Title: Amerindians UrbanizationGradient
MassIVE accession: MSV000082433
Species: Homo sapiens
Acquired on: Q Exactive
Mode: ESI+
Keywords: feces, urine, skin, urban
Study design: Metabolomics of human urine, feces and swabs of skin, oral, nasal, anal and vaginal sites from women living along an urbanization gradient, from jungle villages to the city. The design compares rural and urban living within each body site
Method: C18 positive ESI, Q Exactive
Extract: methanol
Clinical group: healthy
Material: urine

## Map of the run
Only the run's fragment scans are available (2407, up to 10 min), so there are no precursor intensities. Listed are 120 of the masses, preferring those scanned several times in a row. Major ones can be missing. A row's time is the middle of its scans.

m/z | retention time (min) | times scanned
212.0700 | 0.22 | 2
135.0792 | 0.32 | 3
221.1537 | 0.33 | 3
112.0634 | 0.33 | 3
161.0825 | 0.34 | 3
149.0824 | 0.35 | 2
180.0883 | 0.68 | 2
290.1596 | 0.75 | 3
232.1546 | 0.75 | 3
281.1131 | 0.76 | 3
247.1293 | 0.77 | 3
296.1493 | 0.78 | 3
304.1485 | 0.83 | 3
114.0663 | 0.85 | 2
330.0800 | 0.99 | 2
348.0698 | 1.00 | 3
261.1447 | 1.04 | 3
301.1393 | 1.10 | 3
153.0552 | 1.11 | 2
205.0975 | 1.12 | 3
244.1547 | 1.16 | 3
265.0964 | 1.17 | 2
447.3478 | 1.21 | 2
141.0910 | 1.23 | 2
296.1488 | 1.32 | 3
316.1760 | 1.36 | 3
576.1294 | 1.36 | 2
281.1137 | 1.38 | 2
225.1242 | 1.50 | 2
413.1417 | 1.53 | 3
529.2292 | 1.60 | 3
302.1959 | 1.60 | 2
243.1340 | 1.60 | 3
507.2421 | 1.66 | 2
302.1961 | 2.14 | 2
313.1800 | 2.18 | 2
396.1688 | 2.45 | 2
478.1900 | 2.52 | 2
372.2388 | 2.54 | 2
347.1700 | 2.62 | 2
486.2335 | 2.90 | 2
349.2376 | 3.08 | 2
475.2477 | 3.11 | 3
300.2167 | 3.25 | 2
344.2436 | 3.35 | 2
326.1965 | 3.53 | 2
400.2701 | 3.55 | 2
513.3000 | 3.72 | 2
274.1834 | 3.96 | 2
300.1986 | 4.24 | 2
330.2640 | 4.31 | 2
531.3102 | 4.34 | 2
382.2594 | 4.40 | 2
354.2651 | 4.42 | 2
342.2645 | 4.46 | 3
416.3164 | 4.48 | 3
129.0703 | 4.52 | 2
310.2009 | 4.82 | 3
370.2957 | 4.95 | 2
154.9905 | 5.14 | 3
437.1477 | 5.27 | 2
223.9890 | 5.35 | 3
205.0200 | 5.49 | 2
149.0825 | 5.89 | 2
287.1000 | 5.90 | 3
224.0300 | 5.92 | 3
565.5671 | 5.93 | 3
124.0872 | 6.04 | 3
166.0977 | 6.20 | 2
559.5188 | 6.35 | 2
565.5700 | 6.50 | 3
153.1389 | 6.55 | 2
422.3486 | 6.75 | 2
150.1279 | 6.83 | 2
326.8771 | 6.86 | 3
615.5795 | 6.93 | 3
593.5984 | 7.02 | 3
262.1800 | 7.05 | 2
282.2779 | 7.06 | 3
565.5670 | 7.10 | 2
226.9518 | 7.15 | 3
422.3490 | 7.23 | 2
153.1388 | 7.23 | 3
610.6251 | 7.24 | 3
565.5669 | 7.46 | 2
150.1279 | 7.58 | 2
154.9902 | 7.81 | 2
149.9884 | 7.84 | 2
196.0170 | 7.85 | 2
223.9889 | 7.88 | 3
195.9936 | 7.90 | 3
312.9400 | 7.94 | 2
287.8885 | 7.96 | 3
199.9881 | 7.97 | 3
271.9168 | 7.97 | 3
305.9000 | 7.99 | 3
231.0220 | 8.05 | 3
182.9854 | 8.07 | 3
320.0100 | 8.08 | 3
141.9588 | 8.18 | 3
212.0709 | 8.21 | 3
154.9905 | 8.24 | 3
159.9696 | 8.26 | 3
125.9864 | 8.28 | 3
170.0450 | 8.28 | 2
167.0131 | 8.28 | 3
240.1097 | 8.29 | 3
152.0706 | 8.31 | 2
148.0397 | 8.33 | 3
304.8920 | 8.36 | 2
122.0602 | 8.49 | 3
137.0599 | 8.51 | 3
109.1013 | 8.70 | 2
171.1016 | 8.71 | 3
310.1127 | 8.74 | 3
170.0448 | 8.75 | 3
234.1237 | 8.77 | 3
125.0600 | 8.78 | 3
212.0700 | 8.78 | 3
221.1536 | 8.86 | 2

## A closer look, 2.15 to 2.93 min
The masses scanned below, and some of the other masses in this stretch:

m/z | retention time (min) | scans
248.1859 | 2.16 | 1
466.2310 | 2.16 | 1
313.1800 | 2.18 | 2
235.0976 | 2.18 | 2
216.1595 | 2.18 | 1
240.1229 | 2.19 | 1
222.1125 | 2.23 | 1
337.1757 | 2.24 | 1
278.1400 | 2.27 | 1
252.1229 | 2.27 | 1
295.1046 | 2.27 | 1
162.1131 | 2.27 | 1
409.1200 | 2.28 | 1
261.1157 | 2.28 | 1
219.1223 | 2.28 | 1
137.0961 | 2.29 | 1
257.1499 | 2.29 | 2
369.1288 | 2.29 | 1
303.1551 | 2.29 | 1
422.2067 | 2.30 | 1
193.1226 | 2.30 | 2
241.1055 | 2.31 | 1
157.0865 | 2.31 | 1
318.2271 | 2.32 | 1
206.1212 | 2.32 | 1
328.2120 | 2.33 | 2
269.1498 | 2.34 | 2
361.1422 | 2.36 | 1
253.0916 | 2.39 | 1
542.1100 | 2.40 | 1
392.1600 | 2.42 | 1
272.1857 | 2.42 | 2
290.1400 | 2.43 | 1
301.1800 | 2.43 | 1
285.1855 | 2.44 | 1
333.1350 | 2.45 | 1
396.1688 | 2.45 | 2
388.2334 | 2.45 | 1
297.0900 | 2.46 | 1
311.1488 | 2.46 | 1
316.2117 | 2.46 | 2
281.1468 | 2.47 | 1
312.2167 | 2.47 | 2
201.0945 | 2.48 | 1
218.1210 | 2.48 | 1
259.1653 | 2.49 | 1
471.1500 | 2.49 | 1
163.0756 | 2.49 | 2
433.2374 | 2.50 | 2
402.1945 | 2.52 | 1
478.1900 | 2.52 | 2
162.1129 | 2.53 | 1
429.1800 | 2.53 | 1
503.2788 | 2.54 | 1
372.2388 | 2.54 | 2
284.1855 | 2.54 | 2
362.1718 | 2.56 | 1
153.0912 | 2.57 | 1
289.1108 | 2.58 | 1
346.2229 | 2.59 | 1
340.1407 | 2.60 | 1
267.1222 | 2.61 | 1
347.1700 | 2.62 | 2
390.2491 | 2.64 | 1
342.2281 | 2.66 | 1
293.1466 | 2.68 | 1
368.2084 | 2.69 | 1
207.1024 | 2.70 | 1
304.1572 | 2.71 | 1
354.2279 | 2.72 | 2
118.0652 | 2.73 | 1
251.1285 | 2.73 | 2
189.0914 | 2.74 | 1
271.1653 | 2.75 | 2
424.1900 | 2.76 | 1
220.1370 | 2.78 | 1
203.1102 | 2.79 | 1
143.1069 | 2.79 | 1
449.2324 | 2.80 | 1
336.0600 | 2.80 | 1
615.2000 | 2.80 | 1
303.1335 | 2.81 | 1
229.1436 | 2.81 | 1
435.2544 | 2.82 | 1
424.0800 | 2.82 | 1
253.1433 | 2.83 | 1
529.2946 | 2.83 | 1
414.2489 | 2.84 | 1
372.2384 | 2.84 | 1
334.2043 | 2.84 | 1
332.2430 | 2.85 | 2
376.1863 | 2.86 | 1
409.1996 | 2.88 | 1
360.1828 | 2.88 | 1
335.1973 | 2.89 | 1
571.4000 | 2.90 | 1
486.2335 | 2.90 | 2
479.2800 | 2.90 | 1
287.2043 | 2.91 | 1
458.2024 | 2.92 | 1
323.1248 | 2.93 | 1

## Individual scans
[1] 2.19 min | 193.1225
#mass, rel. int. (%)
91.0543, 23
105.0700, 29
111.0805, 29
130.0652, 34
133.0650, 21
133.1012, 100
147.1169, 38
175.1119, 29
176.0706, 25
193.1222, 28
Likely Jasmonic acid, CCC=CCC1C(=O)CCC1CC(=O)O or a close isomer (C12H18O3, [M+H-H2O]+).
Peak assignments:
  193.1222: precursor
  175.1119: C12H15O+ loss of H2O
  147.1169: C11H15+ loss of CH2O2
  133.1012: C10H13+ loss of C2H4O2
  133.0650: C9H9O+ loss of C3H8O
  111.0805: C7H11O+ loss of C5H6O
  105.0700: C8H9+ loss of C4H8O2
  91.0543: C7H7+ loss of C5H10O2
Chance of each structure for C12H18O3 [M+H-H2O]+:
  Jasmonic acid, CCC=CCC1C(=O)CCC1CC(=O)O 0.44
  not listed 0.56

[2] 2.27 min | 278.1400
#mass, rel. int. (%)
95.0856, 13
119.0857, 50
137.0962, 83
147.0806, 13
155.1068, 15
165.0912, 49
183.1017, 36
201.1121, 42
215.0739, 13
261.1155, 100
The ion is C15H20NO4+. This scan alone may not settle the call.
Peak assignments:
  201.1121: C10H17O4+ loss of C5H3N
  183.1017: C10H15O3+ loss of C5H5NO
  165.0912: C10H13O2+ loss of C5H7NO2
  155.1068: C9H15O2+ loss of C6H5NO2
  147.0806: C10H11O+ loss of C5H9NO3
  137.0962: C9H13O+ loss of C6H7NO3
  119.0857: C9H11+ loss of C6H9NO4
  95.0856: C7H11+ loss of C8H9NO4

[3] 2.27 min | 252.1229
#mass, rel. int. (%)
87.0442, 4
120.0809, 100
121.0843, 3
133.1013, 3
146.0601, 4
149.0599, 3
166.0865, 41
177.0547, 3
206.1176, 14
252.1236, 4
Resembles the [M+H]+ spectrum of 3-hydroxypentanoyl phenylalanine (CCC(O)CC(=O)NC(Cc1ccccc1)C(=O)O, m/z 266.1387); the precursor differs by -CH2. 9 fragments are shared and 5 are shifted. So [M+H]+ of C13H17NO4. Likely change: one CH2 fewer (demethylated form or lower homolog). Treat the relationship as a lead only.
Peak assignments:
  252.1236: precursor
  206.1176: C12H16NO2+ loss of CH2O2
  166.0865: C9H12NO2+ loss of C4H6O2
  149.0599: C9H9O2+ loss of C4H9NO2
  146.0601: C9H8NO+ loss of C4H10O3
  120.0809: C8H10N+ loss of C5H8O4
  87.0442: C4H7O2+ loss of C9H11NO2

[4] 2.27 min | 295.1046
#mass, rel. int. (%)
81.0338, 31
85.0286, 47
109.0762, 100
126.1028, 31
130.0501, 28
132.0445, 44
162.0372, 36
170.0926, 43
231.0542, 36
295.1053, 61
By mass alone: 170.0926 C7H12N3O2+, 130.0501 C5H8NO3+, 126.1028 C6H12N3+, 109.0762 C6H9N2+, 85.0286 C4H5O2+, 81.0338 C5H5O+. Tentative formulas, best first: C12H15N4O5+, score 0.26.

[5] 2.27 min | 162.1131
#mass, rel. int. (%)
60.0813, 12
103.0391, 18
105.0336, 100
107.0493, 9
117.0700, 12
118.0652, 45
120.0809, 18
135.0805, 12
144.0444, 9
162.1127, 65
The ion is C7H16NO3+. Some main peaks are unassigned, so the spectrum may be mixed.

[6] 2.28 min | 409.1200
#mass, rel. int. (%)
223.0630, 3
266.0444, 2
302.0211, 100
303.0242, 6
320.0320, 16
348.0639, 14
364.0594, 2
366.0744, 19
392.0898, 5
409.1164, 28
Tentative formulas, best first: C22H18FN2O5+, score 0.30.

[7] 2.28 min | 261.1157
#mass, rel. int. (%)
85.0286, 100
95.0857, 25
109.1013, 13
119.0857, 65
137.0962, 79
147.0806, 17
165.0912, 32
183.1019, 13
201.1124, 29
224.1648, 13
Ion formula probably C12H21O4S+. This ion alone may not settle the call.
Peak assignments:
  201.1124: C10H17O4+ loss of C2H4S
  183.1019: C10H15O3+ loss of C2H6OS
  165.0912: C10H13O2+
  147.0806: C10H11O+
  137.0962: C9H13O+ loss of C3H8O3S
  119.0857: C9H11+
  109.1013: C8H13+ loss of C4H8O4S
  95.0857: C7H11+ loss of C5H10O4S
  85.0286: C4H5O2+ loss of C8H16O2S

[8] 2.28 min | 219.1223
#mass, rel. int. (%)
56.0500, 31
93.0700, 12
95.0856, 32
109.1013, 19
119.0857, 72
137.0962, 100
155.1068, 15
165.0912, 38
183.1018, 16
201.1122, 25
Tentatively 4-hydroxydecanedioic acid, O=C(O)CCCCCC(O)CCC(=O)O or a related isomer (C10H18O5, [M+H]+). Class: Hydroxy acids and derivatives.
Peak assignments:
  201.1122: C10H17O4+ loss of H2O
  183.1018: C10H15O3+ loss of 2 H2O
  165.0912: C10H13O2+ loss of 3 H2O
  155.1068: C9H15O2+ loss of CH2O2 + H2O
  137.0962: C9H13O+
  119.0857: C9H11+
  109.1013: C8H13+ loss of C2H6O5
  95.0856: C7H11+ loss of C3H8O5
  93.0700: C7H9+

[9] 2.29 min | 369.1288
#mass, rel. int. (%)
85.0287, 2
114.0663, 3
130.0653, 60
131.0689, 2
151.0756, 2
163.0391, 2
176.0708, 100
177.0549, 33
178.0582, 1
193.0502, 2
Ion C16H21N2O8+, likely [M+NH4]+ of C16H17NO8; structure open.
Peak assignments:
  177.0549: C10H9O3+ loss of C6H12N2O5
  176.0708: C10H10NO2+ loss of C6H11NO6
  130.0653: C9H8N+
Chance of each structure for C16H17NO8 [M+NH4]+:
  Indolylacetylglucuronide, O=C(Cc1c[nH]c2ccccc12)OC1OC(C(=O)O)C(O)C(O)C1O 0.13
  O=C(O)Cc1cn(C2OC(C(=O)O)C(O)C(O)C2O)c2ccccc12 (in silico) 0.04
  not listed 0.83

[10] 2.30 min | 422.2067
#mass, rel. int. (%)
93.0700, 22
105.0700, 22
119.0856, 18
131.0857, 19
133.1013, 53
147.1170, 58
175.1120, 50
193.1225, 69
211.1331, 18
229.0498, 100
By mass alone: 147.1170 C11H15+, 133.1013 C10H13+, 131.0857 C10H11+, 119.0856 C9H11+, 105.0700 C8H9+, 93.0700 C7H9+.

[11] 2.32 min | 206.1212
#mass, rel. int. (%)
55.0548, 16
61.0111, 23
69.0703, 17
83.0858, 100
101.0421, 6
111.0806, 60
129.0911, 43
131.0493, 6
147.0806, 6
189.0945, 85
Ion formula probably C9H20NO2S+.
Peak assignments:
  189.0945: C9H17O2S+ loss of NH3
  129.0911: C7H13O2+ loss of C2H7NS
  111.0806: C7H11O+
  101.0421: C5H9S+ loss of C4H11NO2
  83.0858: C6H11+ loss of C3H9NO2S
  69.0703: C5H9+ loss of C4H11NO2S
  61.0111: C2H5S+ loss of C7H15NO2
  55.0548: C4H7+ loss of C5H13NO2S

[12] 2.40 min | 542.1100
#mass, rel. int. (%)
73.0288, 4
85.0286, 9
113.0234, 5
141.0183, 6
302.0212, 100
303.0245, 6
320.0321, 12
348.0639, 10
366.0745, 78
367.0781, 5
By mass alone: 85.0286 C4H5O2+. Tentative formulas, best first: C24H25NNaO10S+, score 0.09.

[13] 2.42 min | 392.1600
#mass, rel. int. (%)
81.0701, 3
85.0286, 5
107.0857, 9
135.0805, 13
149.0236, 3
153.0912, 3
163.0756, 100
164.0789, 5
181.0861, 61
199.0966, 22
By mass alone: 107.0857 C8H11+.

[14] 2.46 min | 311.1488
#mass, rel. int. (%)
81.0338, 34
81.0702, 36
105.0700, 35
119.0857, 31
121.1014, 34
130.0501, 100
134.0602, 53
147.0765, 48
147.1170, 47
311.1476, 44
Ion C16H23O6+, likely [M+H]+ of C16H22O6; structure open. This scan alone may not settle the call.
Peak assignments:
  311.1476: precursor
  147.1170: C11H15+ loss of C5H8O6
  121.1014: C9H13+ loss of C7H10O6
  119.0857: C9H11+ loss of C7H12O6
  105.0700: C8H9+
  81.0702: C6H9+
  81.0338: C5H5O+

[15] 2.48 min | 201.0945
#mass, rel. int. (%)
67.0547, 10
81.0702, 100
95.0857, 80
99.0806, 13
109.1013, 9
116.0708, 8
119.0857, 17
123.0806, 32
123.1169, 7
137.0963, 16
The ion is C10H17O2S+.
Peak assignments:
  137.0963: C9H13O+ loss of CH4OS
  123.1169: C9H15+ loss of CH2O2S
  123.0806: C8H11O+ loss of C2H6OS
  119.0857: C9H11+
  109.1013: C8H13+ loss of C2H4O2S
  99.0806: C6H11O+ loss of C4H6OS
  95.0857: C7H11+ loss of C3H6O2S
  81.0702: C6H9+ loss of C4H8O2S
  67.0547: C5H7+ loss of C5H10O2S

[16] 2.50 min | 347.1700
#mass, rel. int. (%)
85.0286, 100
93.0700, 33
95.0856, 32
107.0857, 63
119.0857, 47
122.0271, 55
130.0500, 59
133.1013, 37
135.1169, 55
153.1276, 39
Ion C16H27O8+, likely [M+H]+ of C16H26O8; structure open.
Peak assignments:
  153.1276: C10H17O+ loss of C6H10O7
  135.1169: C10H15+
  133.1013: C10H13+
  119.0857: C9H11+
  107.0857: C8H11+
  95.0856: C7H11+
  93.0700: C7H9+
  85.0286: C4H5O2+

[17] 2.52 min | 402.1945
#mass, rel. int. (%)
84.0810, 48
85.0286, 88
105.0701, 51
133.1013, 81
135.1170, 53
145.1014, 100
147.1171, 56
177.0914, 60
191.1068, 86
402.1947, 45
Tentative formulas, best first: C19H32NO6S+, score 0.86. Top candidate: [M+H]+ of C19H31NO6S. Under C19H32NO6S+: fragments: 191.1068 C12H15O2+, 177.0914 C11H13O2+, 147.1171 C11H15+, 145.1014 C11H13+, 135.1170 C10H15+, 133.1013 C10H13+, 105.0701 C8H9+, 85.0286 C4H5O2+, 84.0810 C5H10N+.

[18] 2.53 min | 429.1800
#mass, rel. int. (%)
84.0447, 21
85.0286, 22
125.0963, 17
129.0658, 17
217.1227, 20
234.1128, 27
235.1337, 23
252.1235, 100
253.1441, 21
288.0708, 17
By mass alone: 129.0658 C5H9N2O2+, 125.0963 C8H13O+, 85.0286 C4H5O2+, 84.0447 C4H6NO+.

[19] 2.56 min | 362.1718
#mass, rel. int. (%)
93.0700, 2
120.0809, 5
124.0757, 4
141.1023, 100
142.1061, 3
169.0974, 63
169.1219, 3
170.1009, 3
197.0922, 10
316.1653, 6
Ion C18H24N3O5+, likely [M+H]+ of C18H23N3O5; structure open. Class: Carboxylic acids and derivatives.
Peak assignments:
  316.1653: C17H22N3O3+ loss of CH2O2
  197.0922: C9H13N2O3+ loss of C9H11NO2
  169.0974: C8H13N2O2+ loss of C10H11NO3
  141.1023: C7H13N2O+
  120.0809: C8H10N+
Chance of each structure for C18H23N3O5 [M+H]+:
  CC(C)C1N=C(O)C(CC(=O)NC(Cc2ccccc2)C(=O)O)N=C1O (in silico) 0.14
  not listed 0.86

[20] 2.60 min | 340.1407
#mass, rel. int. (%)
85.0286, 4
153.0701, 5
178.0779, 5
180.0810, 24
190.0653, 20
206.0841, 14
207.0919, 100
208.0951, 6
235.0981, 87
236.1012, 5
Not annotated.

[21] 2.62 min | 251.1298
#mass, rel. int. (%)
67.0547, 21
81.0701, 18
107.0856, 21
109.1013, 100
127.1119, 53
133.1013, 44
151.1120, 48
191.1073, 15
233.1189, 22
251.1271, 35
Losses from the precursor: H2O to 233.1189. By mass alone: 151.1120 C10H15O+, 133.1013 C10H13+, 109.1013 C8H13+, 107.0856 C8H11+, 81.0701 C6H9+, 67.0547 C5H7+.

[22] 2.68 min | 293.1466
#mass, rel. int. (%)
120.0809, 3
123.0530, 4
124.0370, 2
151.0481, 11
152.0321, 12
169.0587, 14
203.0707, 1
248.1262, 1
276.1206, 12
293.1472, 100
Tentatively the lipid FA 8:1 amide of glutamine (C13H22N2O4, [M+Na]+).
Peak assignments:
  293.1472: precursor
  276.1206: C13H19NNaO4+ loss of NH3
  248.1262: C12H19NNaO3+ loss of CH3NO
  169.0587: C5H10N2NaO3+ loss of C8H12O
  152.0321: C5H7NNaO3+ loss of C8H15NO
  151.0481: C5H8N2NaO2+ loss of C8H14O2
  124.0370: C4H7NNaO2+ loss of C9H15NO2
  123.0530: C4H8N2NaO+ loss of C9H14O3
  120.0809: C8H10N+ loss of C5H12NNaO4

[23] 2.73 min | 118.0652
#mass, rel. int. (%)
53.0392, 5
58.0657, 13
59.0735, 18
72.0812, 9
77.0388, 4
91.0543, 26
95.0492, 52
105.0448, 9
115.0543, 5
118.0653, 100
The ion is C8H8N+.

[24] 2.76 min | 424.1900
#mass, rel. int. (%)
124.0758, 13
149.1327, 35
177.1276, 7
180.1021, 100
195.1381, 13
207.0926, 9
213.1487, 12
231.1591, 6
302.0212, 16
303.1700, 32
By mass alone: 149.1327 C11H17+. Tentative formulas, best first: C20H30N3O5S+, score 0.13.

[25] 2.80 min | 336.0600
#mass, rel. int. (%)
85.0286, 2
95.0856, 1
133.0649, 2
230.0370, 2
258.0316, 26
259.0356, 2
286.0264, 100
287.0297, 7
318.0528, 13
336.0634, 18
Precursor ion composition C15H12F2N3O2S+; no structure assigned.
Peak assignments:
  336.0634: precursor
  318.0528: C15H10F2N3OS+ loss of H2O
  286.0264: C14H6F2N3S+

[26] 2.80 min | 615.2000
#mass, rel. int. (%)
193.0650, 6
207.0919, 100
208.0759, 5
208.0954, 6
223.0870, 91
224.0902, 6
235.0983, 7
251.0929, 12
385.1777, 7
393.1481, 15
Tentative formulas, best first: C33H31N2O10+, score 0.22.

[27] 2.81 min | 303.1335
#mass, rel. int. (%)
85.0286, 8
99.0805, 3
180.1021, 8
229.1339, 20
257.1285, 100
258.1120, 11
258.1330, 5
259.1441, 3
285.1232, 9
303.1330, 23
Ion formula probably C16H19N2O4+. This scan alone may not settle the call.
Peak assignments:
  303.1330: precursor
  285.1232: C16H17N2O3+ loss of H2O
  258.1120: C15H16NO3+ loss of CH3NO
  257.1285: C15H17N2O2+ loss of CH2O2
  229.1339: C14H17N2O+ loss of C2H2O3
  180.1021: C10H14NO2+ loss of C6H5NO2
  85.0286: C4H5O2+

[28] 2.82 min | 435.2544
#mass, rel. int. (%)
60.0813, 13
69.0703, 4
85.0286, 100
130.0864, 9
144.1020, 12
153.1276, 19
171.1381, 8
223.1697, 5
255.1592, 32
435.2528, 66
By mass alone: 85.0286 C4H5O2+, 60.0813 C3H10N+.

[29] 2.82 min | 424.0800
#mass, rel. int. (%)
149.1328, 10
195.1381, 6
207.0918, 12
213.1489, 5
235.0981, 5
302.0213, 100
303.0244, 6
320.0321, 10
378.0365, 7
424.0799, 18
Tentatively CCOC(=O)c1c(COCC(=O)O)nc(CO)c(C(=O)O)c1-c1ccccc1Cl or a related isomer (C19H18ClNO8, [M+H]+). Class: Benzene and substituted derivatives.
Peak assignments:
  424.0799: precursor
  378.0365: C17H13ClNO7+ loss of C2H6O
  320.0321: C15H11ClNO5+ loss of C4H8O3
  302.0213: C15H9ClNO4+ loss of C4H10O4
  235.0981: C13H15O4+ loss of C6H4ClNO4
Chance of each structure for C19H18ClNO8 [M+H]+:
  CCOC(=O)c1c(COCC(=O)O)nc(CO)c(C(=O)O)c1-c1ccccc1Cl 0.27
  CCOC(=O)c1c(COCC(=O)O)nc(C)c(C(=O)O)c1-c1c(O)cccc1Cl (in silico) 0.04
  not listed 0.69

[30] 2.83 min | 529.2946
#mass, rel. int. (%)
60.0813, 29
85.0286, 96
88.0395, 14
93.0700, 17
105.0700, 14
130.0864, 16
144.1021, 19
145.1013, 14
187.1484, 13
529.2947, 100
By mass alone: 145.1013 C11H13+, 105.0700 C8H9+, 93.0700 C7H9+, 88.0395 C3H6NO2+, 85.0286 C4H5O2+, 60.0813 C3H10N+. Tentative formulas, best first: C26H45N2O7S+, score 0.37.

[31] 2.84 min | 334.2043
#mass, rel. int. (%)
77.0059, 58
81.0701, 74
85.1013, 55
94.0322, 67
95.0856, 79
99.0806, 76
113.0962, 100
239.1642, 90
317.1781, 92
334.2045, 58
The ion is best explained as C16H32NO4S+.
Peak assignments:
  334.2045: precursor
  317.1781: C16H29O4S+ loss of NH3
  239.1642: C14H23O3+
  113.0962: C7H13O+
  99.0806: C6H11O+
  95.0856: C7H11+
  94.0322: C2H8NOS+
  85.1013: C6H13+
  81.0701: C6H9+
  77.0059: C2H5OS+

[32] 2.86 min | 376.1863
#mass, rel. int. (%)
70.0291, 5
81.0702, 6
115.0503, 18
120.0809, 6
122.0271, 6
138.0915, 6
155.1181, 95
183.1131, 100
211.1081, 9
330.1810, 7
The ion is C19H26N3O5+.
Peak assignments:
  330.1810: C18H24N3O3+ loss of CH2O2
  211.1081: C10H15N2O3+ loss of C9H11NO2
  183.1131: C9H15N2O2+ loss of C10H11NO3
  155.1181: C8H15N2O+
  138.0915: C8H12NO+
  120.0809: C8H10N+
  115.0503: C4H7N2O2+
  81.0702: C6H9+
  70.0291: C3H4NO+

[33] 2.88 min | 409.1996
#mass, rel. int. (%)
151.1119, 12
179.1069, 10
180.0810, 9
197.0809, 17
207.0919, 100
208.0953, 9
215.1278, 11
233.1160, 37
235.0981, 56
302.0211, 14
Not annotated.

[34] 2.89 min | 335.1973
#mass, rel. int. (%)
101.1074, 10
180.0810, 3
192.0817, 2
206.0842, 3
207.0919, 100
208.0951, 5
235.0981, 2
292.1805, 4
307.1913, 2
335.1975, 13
Ion C19H23N6+, likely [M+H]+ of C19H22N6; structure open. Class: Benzene and substituted derivatives.
Peak assignments:
  335.1975: precursor
  207.0919: C14H11N2+ loss of C5H12N4
  101.1074: C5H13N2+
Chance of each structure for C19H22N6 [M+H]+:
  CCCCC(N)=NCc1ccc(-c2ccccc2-c2nn[nH]n2)cc1 0.29
  CN1CCN(Cc2ccc(-c3ccccc3-c3nn[nH]n3)cc2)CC1 0.17
  not listed 0.54

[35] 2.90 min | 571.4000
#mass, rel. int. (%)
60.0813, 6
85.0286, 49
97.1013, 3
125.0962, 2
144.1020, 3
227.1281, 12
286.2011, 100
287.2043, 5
The ion is C30H55N2O8+. Class: Fatty Acyls.
Peak assignments:
  286.2011: C15H28NO4+
  227.1281: C12H19O4+
  85.0286: C4H5O2+
  60.0813: C3H10N+

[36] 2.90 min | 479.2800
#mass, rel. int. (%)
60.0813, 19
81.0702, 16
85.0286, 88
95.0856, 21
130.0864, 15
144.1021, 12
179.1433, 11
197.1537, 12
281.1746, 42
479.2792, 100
By mass alone: 95.0856 C7H11+, 85.0286 C4H5O2+, 81.0702 C6H9+, 60.0813 C3H10N+.

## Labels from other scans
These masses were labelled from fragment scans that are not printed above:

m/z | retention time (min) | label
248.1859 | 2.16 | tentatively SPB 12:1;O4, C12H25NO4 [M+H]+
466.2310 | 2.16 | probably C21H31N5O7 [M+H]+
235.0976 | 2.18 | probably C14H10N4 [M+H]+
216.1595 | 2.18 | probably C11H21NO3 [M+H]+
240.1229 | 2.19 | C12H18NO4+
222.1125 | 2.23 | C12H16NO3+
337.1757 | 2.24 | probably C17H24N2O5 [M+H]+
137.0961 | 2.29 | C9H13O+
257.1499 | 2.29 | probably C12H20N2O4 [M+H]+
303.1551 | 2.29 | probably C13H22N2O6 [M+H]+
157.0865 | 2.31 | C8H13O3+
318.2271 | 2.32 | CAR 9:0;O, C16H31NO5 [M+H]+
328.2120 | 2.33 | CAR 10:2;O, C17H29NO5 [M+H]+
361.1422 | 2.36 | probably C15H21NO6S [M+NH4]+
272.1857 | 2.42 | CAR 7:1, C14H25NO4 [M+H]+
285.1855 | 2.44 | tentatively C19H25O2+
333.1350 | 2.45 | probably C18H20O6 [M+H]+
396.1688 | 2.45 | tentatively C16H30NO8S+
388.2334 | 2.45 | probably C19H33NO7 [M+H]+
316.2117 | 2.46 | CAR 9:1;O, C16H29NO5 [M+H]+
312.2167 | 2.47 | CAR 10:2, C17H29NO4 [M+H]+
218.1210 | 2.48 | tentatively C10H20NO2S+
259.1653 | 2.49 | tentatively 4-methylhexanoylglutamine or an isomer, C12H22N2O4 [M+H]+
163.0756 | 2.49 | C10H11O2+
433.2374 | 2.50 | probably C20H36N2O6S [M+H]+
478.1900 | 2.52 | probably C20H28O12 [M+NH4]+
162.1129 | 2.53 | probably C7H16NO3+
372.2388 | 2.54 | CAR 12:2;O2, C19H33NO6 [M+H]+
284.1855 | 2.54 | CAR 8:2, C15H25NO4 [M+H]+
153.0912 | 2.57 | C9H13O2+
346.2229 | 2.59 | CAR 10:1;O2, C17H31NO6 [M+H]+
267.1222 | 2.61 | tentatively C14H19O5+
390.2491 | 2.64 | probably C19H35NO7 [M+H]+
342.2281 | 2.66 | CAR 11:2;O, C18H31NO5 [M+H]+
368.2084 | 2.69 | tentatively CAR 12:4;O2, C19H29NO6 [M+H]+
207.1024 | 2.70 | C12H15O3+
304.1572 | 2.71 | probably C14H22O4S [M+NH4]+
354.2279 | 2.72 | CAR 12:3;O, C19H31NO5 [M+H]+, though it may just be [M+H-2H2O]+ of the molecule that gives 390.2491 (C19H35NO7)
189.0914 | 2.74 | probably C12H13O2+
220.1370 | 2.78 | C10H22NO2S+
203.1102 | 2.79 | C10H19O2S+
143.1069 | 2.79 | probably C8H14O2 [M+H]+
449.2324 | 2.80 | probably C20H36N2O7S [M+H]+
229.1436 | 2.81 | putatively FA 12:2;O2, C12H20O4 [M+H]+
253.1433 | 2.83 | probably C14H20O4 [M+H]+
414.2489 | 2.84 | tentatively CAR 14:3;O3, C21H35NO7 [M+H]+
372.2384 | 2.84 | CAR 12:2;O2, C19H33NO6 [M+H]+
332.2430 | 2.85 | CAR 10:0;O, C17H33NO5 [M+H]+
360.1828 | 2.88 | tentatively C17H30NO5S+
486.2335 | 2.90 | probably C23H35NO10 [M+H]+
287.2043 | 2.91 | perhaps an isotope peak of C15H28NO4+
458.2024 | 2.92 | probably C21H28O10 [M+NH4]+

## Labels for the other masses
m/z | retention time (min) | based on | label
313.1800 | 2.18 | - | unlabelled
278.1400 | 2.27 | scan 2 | probably C15H20NO4+
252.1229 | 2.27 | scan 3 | probably C13H17NO4 [M+H]+
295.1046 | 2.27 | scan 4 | unlabelled
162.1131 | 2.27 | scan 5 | probably C7H16NO3+ (the spectrum may be mixed)
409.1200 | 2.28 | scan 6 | unlabelled
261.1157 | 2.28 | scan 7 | tentatively C12H21O4S+
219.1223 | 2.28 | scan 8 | tentatively 4-hydroxydecanedioic acid or an isomer, C10H18O5 [M+H]+
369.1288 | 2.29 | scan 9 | probably C16H17NO8 [M+NH4]+
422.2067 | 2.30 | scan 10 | unlabelled
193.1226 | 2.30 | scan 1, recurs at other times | likely Jasmonic acid or an isomer, C12H18O3 [M+H-H2O]+ (perhaps background, or a peak's tail)
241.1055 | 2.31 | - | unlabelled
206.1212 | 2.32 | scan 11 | tentatively C9H20NO2S+
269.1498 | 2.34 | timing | probably [M+NH4]+ of the molecule that gives 252.1229 (C13H17NO4)
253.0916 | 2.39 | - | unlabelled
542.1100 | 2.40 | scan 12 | unlabelled
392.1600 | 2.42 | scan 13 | unlabelled
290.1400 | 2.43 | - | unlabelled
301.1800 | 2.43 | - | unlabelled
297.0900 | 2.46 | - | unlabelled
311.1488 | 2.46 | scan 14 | probably C16H22O6 [M+H]+
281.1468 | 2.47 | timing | probably [M+Na]+ of the molecule that gives 259.1653 (tentatively 4-methylhexanoylglutamine or an isomer)
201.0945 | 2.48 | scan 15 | C10H17O2S+
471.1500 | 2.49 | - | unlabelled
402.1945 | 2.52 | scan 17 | unlabelled
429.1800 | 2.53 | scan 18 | unlabelled
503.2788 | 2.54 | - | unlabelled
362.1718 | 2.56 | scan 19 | probably C18H23N3O5 [M+H]+
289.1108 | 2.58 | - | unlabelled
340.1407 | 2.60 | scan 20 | unlabelled
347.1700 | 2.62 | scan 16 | probably C16H26O8 [M+H]+
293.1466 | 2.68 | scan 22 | tentatively FA 8:1 amide of glutamine, C13H22N2O4 [M+Na]+
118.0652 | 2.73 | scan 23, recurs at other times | probably C8H8N+ (perhaps background, or a peak's tail)
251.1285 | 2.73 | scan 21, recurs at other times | unlabelled (perhaps background, or a peak's tail)
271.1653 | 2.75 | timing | probably [M+H]+ of the molecule that gives 293.1466 (tentatively FA 8:1 amide of glutamine)
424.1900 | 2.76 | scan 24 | unlabelled
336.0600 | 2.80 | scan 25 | C15H12F2N3O2S+
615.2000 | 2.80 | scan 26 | unlabelled
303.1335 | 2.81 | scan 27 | tentatively C16H19N2O4+
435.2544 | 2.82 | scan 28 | unlabelled
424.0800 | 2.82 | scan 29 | tentatively CCOC(=O)c1c(COCC(=O)O)nc(CO)c(C(=O)O)c1-c1ccccc1Cl or an isomer, C19H18ClNO8 [M+H]+
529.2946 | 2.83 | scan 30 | unlabelled
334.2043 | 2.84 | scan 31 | C16H32NO4S+
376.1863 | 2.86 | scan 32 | C19H26N3O5+
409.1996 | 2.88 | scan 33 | unlabelled
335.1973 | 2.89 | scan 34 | probably C19H22N6 [M+H]+
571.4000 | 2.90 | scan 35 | C30H55N2O8+
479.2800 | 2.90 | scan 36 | unlabelled
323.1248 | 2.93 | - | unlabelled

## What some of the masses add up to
- At 2.27 min, 2 masses probably come from one molecule, C13H17NO4: 252.1229 [M+H]+ and 269.1498 [M+NH4]+.
- At 2.49 min, 2 masses probably come from one molecule, tentatively 4-methylhexanoylglutamine or an isomer (C12H22N2O4): 259.1653 [M+H]+ and 281.1468 [M+Na]+.
- At 2.68 min, 2 masses probably come from one molecule, tentatively FA 8:1 amide of glutamine (C13H22N2O4): 293.1466 [M+Na]+ and 271.1653 [M+H]+.